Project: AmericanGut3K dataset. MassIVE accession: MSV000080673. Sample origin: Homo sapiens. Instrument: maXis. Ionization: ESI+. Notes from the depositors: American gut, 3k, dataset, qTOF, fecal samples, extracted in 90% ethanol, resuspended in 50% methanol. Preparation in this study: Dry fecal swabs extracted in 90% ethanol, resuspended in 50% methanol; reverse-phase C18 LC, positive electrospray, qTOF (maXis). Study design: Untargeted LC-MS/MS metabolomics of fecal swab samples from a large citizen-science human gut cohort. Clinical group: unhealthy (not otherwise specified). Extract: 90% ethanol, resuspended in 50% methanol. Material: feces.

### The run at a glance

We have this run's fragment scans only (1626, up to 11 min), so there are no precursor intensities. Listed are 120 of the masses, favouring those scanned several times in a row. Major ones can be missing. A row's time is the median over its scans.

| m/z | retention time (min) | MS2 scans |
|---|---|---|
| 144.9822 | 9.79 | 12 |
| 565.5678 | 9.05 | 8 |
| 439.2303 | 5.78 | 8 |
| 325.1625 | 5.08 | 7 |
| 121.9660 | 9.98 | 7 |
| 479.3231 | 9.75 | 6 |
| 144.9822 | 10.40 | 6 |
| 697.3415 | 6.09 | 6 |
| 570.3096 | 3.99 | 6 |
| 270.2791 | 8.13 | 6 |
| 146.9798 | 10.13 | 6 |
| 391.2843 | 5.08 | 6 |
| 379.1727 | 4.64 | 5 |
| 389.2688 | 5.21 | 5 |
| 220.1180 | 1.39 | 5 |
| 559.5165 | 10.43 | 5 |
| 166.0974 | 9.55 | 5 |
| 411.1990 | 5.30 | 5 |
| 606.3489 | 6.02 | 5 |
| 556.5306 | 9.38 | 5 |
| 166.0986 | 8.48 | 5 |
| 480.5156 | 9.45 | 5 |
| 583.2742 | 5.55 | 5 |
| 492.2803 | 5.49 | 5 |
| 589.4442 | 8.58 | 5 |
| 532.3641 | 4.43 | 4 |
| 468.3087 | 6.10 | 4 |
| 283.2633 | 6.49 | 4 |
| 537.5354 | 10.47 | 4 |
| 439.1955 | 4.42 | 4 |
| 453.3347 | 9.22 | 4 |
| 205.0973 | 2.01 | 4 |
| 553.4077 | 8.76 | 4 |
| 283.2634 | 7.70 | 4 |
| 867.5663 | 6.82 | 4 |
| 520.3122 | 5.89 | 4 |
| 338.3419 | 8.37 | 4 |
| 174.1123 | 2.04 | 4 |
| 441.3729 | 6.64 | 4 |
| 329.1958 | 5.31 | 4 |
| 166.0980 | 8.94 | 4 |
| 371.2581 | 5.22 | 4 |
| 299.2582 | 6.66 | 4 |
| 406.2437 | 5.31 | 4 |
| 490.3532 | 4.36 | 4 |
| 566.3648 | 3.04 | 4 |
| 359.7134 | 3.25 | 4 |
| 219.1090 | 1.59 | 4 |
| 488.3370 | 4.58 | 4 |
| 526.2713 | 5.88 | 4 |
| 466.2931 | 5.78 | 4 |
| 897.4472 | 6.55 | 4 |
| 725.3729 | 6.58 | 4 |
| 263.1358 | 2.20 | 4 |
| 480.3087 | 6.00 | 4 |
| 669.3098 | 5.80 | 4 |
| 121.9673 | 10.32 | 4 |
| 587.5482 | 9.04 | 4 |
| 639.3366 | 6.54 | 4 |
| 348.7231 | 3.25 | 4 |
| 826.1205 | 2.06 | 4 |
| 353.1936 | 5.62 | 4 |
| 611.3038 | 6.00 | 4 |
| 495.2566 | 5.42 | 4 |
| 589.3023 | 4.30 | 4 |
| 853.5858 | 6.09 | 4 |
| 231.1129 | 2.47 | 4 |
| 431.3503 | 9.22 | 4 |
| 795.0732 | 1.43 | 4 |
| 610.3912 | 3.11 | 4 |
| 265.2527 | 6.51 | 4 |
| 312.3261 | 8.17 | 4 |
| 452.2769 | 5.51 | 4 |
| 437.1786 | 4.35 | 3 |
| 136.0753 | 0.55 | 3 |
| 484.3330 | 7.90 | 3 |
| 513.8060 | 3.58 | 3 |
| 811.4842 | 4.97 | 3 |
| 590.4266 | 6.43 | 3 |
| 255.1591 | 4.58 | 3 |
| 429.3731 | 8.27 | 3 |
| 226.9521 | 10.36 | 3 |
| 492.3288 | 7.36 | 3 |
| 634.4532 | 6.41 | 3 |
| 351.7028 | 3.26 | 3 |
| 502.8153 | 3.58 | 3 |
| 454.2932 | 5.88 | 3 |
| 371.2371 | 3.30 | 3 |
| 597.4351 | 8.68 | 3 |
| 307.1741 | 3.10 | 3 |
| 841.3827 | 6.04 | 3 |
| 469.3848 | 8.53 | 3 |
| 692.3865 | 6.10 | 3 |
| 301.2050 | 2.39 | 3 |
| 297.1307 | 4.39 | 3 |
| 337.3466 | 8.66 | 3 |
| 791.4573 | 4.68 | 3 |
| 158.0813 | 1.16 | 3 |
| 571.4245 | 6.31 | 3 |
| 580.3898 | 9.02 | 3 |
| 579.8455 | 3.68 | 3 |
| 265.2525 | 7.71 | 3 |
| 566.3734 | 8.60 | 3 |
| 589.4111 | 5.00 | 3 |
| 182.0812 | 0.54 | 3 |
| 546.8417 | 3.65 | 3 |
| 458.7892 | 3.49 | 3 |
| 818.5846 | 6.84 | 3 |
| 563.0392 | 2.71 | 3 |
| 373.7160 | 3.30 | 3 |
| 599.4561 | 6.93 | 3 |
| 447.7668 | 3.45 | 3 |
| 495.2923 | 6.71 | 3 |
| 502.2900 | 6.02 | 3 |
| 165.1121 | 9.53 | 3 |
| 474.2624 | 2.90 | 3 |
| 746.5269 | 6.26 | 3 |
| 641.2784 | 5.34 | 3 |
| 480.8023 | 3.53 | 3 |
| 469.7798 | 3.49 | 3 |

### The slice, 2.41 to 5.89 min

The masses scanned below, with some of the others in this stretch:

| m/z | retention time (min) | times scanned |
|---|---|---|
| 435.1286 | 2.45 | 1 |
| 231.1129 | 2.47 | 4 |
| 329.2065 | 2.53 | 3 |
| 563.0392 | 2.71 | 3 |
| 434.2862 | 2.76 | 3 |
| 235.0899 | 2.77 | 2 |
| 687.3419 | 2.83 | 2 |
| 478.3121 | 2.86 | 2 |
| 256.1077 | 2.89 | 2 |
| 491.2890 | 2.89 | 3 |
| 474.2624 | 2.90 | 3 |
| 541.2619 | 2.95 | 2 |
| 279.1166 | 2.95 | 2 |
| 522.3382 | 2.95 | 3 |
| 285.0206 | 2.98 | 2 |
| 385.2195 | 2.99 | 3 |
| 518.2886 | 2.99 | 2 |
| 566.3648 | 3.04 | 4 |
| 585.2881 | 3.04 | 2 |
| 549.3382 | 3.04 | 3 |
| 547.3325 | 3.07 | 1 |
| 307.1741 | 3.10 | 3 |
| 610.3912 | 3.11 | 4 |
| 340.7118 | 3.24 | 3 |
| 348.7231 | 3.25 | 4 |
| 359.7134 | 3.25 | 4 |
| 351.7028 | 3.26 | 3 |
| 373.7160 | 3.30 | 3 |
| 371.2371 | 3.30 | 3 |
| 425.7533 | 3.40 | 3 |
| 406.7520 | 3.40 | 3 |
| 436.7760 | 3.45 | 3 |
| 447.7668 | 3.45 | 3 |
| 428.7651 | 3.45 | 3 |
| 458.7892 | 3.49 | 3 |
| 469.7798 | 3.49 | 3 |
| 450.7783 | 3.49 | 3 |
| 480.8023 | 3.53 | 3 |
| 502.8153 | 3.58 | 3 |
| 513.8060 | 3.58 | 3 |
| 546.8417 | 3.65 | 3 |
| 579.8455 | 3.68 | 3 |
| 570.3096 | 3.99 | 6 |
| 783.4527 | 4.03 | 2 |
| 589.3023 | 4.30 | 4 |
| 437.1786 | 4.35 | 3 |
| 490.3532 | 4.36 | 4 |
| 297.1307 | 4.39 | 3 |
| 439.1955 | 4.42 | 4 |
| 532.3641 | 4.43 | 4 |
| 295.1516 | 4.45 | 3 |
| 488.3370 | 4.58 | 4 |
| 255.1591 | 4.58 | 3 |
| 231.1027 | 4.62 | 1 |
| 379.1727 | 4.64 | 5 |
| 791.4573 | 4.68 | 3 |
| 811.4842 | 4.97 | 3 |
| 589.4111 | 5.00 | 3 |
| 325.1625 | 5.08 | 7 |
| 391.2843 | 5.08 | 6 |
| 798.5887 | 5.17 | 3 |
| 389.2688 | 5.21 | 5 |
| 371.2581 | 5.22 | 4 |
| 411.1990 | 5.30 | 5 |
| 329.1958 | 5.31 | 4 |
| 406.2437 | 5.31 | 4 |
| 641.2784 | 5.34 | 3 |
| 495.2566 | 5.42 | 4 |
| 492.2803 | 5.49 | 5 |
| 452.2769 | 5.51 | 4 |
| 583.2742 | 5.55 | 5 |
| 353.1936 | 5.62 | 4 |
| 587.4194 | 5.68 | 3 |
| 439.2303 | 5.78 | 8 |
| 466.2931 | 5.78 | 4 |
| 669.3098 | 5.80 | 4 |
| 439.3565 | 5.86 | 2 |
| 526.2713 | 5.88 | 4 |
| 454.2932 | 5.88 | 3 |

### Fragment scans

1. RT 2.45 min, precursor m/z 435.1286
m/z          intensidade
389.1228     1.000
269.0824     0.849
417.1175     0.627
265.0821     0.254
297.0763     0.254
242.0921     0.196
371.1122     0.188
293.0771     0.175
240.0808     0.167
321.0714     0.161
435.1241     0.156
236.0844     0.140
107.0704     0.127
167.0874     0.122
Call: Neutral losses: H2O to 417.1175, CH2O2 to 389.1228, CH2O2 + H2O to 371.1122. Small ions: 107.0704 C4H11O3+. No formula scored well. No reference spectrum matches.

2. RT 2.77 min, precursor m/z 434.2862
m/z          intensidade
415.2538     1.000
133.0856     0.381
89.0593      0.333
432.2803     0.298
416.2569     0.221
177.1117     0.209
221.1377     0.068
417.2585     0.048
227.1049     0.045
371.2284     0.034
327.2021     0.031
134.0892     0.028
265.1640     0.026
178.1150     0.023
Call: Small ions: 133.0856 C6H13O3+, 89.0593 C4H9O2+. No formula scored well. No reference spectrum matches.

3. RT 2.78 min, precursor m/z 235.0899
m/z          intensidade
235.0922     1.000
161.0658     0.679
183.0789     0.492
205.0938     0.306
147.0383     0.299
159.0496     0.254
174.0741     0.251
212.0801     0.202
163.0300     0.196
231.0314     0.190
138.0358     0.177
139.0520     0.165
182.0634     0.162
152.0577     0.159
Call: No formula scored well. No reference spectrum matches.

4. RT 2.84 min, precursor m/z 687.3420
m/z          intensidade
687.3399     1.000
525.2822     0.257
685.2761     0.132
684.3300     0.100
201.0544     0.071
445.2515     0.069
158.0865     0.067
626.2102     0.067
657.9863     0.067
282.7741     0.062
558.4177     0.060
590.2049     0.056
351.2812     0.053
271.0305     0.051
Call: Ion formula probably C28H56NaO17+. A better scan would help confirm this.

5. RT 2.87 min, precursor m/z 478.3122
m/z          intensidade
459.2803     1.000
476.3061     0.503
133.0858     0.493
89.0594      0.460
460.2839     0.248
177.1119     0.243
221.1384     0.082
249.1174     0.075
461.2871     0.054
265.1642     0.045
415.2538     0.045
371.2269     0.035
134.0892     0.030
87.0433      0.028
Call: Small ions: 133.0858 C6H13O3+, 89.0594 C4H9O2+. No formula scored well. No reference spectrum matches.

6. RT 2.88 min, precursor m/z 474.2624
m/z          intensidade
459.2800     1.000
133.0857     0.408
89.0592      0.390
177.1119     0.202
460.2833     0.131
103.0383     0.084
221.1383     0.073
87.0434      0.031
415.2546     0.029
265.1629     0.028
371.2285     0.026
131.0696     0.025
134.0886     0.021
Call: Small ions: 133.0857 C6H13O3+, 103.0383 C4H7O3+, 89.0592 C4H9O2+. No formula scored well. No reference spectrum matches.

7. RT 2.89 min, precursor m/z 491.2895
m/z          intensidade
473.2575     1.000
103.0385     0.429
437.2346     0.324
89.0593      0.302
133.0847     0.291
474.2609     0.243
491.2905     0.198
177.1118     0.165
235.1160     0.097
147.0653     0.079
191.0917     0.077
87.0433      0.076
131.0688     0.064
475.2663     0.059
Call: Small ions: 103.0385 C4H7O3+, 89.0593 C4H9O2+, 87.0433 C4H7O2+. No formula scored well. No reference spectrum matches.

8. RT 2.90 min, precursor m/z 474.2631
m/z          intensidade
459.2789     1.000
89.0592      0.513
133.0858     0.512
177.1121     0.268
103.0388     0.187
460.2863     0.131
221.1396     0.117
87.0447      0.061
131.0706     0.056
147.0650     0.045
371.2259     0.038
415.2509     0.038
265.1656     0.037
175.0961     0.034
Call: Small ions: 133.0858 C6H13O3+, 131.0706 C6H11O3+, 103.0388 C4H7O3+, 89.0592 C4H9O2+. No formula scored well. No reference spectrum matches.

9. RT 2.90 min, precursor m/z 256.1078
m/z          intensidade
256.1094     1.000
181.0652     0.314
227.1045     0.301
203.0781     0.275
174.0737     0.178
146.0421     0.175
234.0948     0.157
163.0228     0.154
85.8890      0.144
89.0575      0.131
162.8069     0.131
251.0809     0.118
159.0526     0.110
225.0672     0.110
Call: No formula scored well. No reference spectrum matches.

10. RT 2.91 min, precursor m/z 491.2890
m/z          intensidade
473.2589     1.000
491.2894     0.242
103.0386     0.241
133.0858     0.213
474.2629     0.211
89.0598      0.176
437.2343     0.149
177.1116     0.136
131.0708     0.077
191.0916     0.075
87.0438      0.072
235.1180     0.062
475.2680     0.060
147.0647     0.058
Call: Small ions: 133.0858 C6H13O3+, 103.0386 C4H7O3+, 89.0598 C4H9O2+, 87.0438 C4H7O2+. No formula scored well. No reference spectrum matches.

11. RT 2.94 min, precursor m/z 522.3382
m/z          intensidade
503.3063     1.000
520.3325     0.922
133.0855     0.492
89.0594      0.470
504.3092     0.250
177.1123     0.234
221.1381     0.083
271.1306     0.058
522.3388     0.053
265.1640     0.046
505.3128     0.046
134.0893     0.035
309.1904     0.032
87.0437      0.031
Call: Small ions: 133.0855 C6H13O3+, 89.0594 C4H9O2+. No formula scored well. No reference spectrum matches.

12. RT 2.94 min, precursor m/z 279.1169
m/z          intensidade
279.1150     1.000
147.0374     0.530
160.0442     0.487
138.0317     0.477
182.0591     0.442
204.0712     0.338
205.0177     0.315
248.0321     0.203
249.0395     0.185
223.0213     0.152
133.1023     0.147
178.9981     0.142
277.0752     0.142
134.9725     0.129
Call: No formula scored well. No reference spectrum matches.

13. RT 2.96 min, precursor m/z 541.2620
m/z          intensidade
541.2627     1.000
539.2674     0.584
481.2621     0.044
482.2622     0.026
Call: Ion formula probably C22H46KO12+. A better scan would help confirm this.

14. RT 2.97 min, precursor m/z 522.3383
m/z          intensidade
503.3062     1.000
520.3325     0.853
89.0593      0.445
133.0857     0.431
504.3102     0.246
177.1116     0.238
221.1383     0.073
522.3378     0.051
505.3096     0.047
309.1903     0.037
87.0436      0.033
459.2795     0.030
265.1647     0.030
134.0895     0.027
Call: Small ions: 133.0857 C6H13O3+, 89.0593 C4H9O2+. No formula scored well. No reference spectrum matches.

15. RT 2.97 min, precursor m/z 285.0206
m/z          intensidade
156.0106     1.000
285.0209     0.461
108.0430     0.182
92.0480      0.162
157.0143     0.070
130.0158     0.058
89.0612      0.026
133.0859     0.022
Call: Likely Sulfachloropyridazine, Nc1ccc(S(=O)(=O)Nc2ccc(Cl)nn2)cc1 or a close isomer (C10H9ClN4O2S, [M+H]+). Confidence 0.86. Class: Benzene and substituted derivatives. A better scan would help confirm this.
Peak assignments: 108.0430 C4H4N4+•; 130.0158 C4H5ClN3+; 156.0106 C6H6NO2S+; 285.0209 C10H10ClN4O2S+ (precursor)

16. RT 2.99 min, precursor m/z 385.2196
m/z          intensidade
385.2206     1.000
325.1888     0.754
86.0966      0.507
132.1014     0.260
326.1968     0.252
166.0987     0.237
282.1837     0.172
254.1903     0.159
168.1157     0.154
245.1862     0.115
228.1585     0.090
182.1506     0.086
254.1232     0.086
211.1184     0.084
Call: Ion formula probably C16H29N6O5+.

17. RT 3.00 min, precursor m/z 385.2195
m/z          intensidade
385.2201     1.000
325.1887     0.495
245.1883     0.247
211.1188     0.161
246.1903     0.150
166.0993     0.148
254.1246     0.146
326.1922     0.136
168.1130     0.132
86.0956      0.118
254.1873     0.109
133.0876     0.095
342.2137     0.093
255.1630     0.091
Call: Neutral losses: HNCO to 342.2137. Small ions: 168.1130 C8H14N3O+, 86.0956 C5H12N+. No formula scored well. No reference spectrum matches.

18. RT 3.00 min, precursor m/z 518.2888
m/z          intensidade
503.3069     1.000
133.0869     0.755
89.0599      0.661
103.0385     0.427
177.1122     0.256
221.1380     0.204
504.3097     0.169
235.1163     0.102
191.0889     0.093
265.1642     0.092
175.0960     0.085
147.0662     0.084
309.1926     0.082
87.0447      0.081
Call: Small ions: 147.0662 C7H7N4+, 103.0385 C4H7O3+, 89.0599 C4H9O2+. No formula scored well. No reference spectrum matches.

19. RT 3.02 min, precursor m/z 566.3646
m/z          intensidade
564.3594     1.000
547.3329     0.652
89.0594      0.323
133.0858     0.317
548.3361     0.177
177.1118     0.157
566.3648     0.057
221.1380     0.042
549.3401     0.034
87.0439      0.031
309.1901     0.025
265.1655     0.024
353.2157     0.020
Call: Small ions: 133.0858 C6H13O3+, 89.0594 C4H9O2+. No formula scored well. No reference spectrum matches.

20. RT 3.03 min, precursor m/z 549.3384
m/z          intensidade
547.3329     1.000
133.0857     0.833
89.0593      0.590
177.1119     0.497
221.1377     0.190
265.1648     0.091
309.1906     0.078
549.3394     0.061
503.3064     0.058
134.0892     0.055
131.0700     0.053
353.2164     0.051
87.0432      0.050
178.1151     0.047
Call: Small ions: 133.0857 C6H13O3+, 131.0700 C6H11O3+, 89.0593 C4H9O2+, 87.0432 C4H7O2+. No formula scored well. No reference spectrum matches.

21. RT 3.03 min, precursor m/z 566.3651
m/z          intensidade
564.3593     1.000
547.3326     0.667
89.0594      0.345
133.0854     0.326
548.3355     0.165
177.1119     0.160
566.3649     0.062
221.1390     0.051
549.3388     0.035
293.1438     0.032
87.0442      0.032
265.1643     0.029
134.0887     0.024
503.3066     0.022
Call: Small ions: 133.0854 C6H13O3+, 89.0594 C4H9O2+. No formula scored well. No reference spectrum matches.

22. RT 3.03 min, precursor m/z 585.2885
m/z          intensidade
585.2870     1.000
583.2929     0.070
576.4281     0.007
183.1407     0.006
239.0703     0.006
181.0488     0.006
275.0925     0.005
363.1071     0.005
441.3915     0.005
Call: Ion formula probably C24H50KO13+. A better scan would help confirm this.

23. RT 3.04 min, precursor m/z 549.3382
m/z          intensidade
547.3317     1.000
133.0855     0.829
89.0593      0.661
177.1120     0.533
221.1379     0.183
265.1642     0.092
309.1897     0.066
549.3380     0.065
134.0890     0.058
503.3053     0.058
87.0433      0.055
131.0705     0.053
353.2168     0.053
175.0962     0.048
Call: Small ions: 133.0855 C6H13O3+, 131.0705 C6H11O3+, 89.0593 C4H9O2+, 87.0433 C4H7O2+. No formula scored well. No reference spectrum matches.

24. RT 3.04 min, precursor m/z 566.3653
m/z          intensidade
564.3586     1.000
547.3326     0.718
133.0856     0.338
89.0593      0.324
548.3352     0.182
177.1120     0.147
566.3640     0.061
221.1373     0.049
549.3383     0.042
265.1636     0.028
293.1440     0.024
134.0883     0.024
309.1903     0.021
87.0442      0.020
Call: Small ions: 133.0856 C6H13O3+, 89.0593 C4H9O2+. No formula scored well. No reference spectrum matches.

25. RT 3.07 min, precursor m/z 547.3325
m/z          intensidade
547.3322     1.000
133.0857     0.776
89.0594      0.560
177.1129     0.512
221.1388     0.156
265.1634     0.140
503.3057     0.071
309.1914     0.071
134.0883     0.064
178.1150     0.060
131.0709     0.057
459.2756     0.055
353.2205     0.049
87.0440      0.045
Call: [M+H]+ of C24H50O13, probably dodecaethylene glycol, OCCOCCOCCOCCOCCOCCOCCOCCOCCOCCOCCOCCO. Confidence 0.71. Class: Organooxygen compounds.
Peak assignments: 87.0440 C4H7O2+; 89.0594 C4H9O2+; 131.0709 C6H11O3+; 133.0857 C6H13O3+; 221.1388 C10H21O5+; 265.1634 C12H25O6+; 309.1914 C14H29O7+; 503.3057 C22H47O12+ (C2H4O lost); 547.3322 C24H51O13+ (precursor)
Candidates for C24H50O13 [M+H]+, with the chance of each: dodecaethylene glycol, OCCOCCOCCOCCOCCOCCOCCOCCOCCOCCOCCOCCO 71%; not listed 29%

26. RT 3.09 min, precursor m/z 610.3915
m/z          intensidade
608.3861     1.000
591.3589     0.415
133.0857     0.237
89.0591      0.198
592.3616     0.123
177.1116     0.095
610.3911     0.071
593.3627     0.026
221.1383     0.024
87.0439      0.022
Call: Small ions: 133.0857 C6H13O3+, 89.0591 C4H9O2+. No formula scored well. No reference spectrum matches.

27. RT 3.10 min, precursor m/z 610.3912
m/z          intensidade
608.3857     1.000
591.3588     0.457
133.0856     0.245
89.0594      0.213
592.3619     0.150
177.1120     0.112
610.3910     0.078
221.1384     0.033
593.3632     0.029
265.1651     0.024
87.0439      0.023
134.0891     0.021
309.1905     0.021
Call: Small ions: 133.0856 C6H13O3+, 89.0594 C4H9O2+. No formula scored well. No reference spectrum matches.

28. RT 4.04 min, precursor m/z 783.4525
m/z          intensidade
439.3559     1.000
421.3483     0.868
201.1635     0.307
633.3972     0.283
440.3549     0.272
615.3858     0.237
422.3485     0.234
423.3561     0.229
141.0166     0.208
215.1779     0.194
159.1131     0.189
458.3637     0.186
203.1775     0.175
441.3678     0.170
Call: The ion is C41H67O14+. A better scan would help confirm this.

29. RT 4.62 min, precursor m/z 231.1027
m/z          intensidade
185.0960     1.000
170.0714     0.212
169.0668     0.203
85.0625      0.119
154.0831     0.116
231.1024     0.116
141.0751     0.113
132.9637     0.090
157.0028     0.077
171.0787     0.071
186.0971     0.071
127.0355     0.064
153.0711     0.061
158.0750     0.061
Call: Ion formula probably C14H15O3+. A better scan would help confirm this. Confidence 0.70.
Peak assignments: 170.0714 C12H10O+•; 185.0960 C13H13O+ (CH2O2 lost); 231.1024 C14H15O3+ (precursor)

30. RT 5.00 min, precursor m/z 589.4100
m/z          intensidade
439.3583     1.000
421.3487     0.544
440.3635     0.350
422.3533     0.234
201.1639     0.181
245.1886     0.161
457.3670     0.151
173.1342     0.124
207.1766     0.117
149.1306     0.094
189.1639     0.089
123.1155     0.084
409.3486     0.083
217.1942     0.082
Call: C35H57O7+; most likely C35H56O7 as [M+H]+. No structure assigned.

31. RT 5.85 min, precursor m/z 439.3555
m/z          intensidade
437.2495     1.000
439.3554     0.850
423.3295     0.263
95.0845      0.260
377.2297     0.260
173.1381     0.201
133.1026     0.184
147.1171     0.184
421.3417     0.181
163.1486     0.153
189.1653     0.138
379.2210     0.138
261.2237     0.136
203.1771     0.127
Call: Ion formula probably C30H47O2+. A better scan would help confirm this.

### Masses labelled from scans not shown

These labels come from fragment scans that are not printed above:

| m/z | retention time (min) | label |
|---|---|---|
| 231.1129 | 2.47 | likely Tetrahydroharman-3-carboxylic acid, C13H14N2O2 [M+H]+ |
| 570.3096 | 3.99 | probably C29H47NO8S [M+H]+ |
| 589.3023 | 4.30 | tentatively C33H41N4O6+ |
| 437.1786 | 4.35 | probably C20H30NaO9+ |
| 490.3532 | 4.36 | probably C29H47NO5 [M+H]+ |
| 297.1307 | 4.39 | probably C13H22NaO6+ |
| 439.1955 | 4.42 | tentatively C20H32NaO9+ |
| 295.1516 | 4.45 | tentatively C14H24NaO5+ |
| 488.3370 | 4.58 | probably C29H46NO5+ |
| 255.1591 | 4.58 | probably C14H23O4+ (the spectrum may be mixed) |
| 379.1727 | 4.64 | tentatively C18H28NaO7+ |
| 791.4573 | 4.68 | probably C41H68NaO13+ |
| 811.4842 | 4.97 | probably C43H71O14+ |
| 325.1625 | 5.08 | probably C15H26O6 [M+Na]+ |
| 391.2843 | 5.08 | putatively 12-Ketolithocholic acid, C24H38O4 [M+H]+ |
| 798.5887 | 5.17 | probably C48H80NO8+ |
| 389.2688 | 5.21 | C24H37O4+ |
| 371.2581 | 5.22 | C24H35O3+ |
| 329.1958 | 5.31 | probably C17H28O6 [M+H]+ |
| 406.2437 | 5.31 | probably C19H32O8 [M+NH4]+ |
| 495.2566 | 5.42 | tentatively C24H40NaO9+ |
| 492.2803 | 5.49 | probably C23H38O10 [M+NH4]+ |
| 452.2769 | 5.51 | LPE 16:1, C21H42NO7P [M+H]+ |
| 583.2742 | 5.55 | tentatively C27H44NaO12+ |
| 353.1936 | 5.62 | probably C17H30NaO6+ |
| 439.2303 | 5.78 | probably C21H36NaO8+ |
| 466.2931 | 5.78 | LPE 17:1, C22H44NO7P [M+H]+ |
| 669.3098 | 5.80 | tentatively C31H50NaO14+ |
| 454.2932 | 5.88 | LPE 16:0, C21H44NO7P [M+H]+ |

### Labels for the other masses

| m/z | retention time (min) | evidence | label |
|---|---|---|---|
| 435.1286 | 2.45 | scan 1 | unknown |
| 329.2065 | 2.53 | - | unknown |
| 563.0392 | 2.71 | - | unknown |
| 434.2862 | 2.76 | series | probably a PEG-type polymer or detergent, one of a series with steps of C2H4O |
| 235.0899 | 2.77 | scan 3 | unknown |
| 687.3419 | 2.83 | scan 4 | tentatively C28H56NaO17+ |
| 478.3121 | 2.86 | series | probably a PEG-type polymer or detergent, one of a series with steps of C2H4O |
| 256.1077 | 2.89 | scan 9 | unknown |
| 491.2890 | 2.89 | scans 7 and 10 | unknown |
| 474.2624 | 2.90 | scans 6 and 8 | unknown |
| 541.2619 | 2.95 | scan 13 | tentatively C22H46KO12+, in a PEG-type series, so probably a contaminant |
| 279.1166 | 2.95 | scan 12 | unknown |
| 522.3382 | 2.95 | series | probably a PEG-type polymer or detergent, one of a series with steps of C2H4O |
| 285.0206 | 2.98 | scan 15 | likely Sulfachloropyridazine or an isomer, C10H9ClN4O2S [M+H]+, often an added standard |
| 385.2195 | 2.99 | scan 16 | tentatively C16H29N6O5+ |
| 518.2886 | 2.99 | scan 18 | unknown |
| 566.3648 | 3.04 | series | probably a PEG-type polymer or detergent, one of a series with steps of C2H4O |
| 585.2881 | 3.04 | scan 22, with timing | probably [M+K]+ of the molecule that gives 547.3325 (likely dodecaethylene glycol), usually a lab contaminant |
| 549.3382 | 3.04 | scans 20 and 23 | unknown |
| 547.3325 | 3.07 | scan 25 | likely dodecaethylene glycol, C24H50O13 [M+H]+, usually a lab contaminant |
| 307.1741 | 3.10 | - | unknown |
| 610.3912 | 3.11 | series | probably a PEG-type polymer or detergent, one of a series with steps of C2H4O |
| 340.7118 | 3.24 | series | probably a PEG-type polymer or detergent, one of a series with steps of C2H4O |
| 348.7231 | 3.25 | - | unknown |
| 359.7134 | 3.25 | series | probably a PEG-type polymer or detergent, one of a series with steps of C2H4O |
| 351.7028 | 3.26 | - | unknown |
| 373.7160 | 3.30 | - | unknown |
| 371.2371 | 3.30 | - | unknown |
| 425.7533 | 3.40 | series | probably a PEG-type polymer or detergent, one of a series with steps of C2H4O |
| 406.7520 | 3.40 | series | probably a PEG-type polymer or detergent, one of a series with steps of C2H4O |
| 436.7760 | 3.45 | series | probably a PEG-type polymer or detergent, one of a series with steps of C2H4O |
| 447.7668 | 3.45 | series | probably a PEG-type polymer or detergent, one of a series with steps of C2H4O |
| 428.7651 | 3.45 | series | probably a PEG-type polymer or detergent, one of a series with steps of C2H4O |
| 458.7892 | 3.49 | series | probably a PEG-type polymer or detergent, one of a series with steps of C2H4O |
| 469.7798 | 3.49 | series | probably a PEG-type polymer or detergent, one of a series with steps of C2H4O |
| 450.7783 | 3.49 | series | probably a PEG-type polymer or detergent, one of a series with steps of C2H4O |
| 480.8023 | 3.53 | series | probably a PEG-type polymer or detergent, one of a series with steps of C2H4O |
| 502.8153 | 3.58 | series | probably a PEG-type polymer or detergent, one of a series with steps of C2H4O |
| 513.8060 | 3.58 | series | probably a PEG-type polymer or detergent, one of a series with steps of C2H4O |
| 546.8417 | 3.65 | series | probably a PEG-type polymer or detergent, one of a series with steps of C2H4O |
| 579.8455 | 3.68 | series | probably a PEG-type polymer or detergent, one of a series with steps of C2H4O |
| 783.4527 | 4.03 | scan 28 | probably C41H67O14+ |
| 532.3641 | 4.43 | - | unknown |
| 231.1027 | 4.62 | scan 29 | tentatively C14H15O3+ |
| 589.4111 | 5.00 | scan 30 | probably C35H56O7 [M+H]+ |
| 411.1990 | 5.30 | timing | probably [M+Na]+ of the molecule that gives 406.2437 (C19H32O8) |
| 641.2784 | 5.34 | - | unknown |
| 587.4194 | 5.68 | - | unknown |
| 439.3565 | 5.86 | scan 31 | tentatively C30H47O2+ |
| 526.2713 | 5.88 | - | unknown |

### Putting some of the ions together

- At 3.07 min, 2 masses probably come from one molecule, likely dodecaethylene glycol (C24H50O13), usually a lab contaminant: 547.3325 [M+H]+ and 585.2881 [M+K]+.
- At 5.31 min, 2 masses probably come from one molecule, C19H32O8: 406.2437 [M+NH4]+ and 411.1990 [M+Na]+.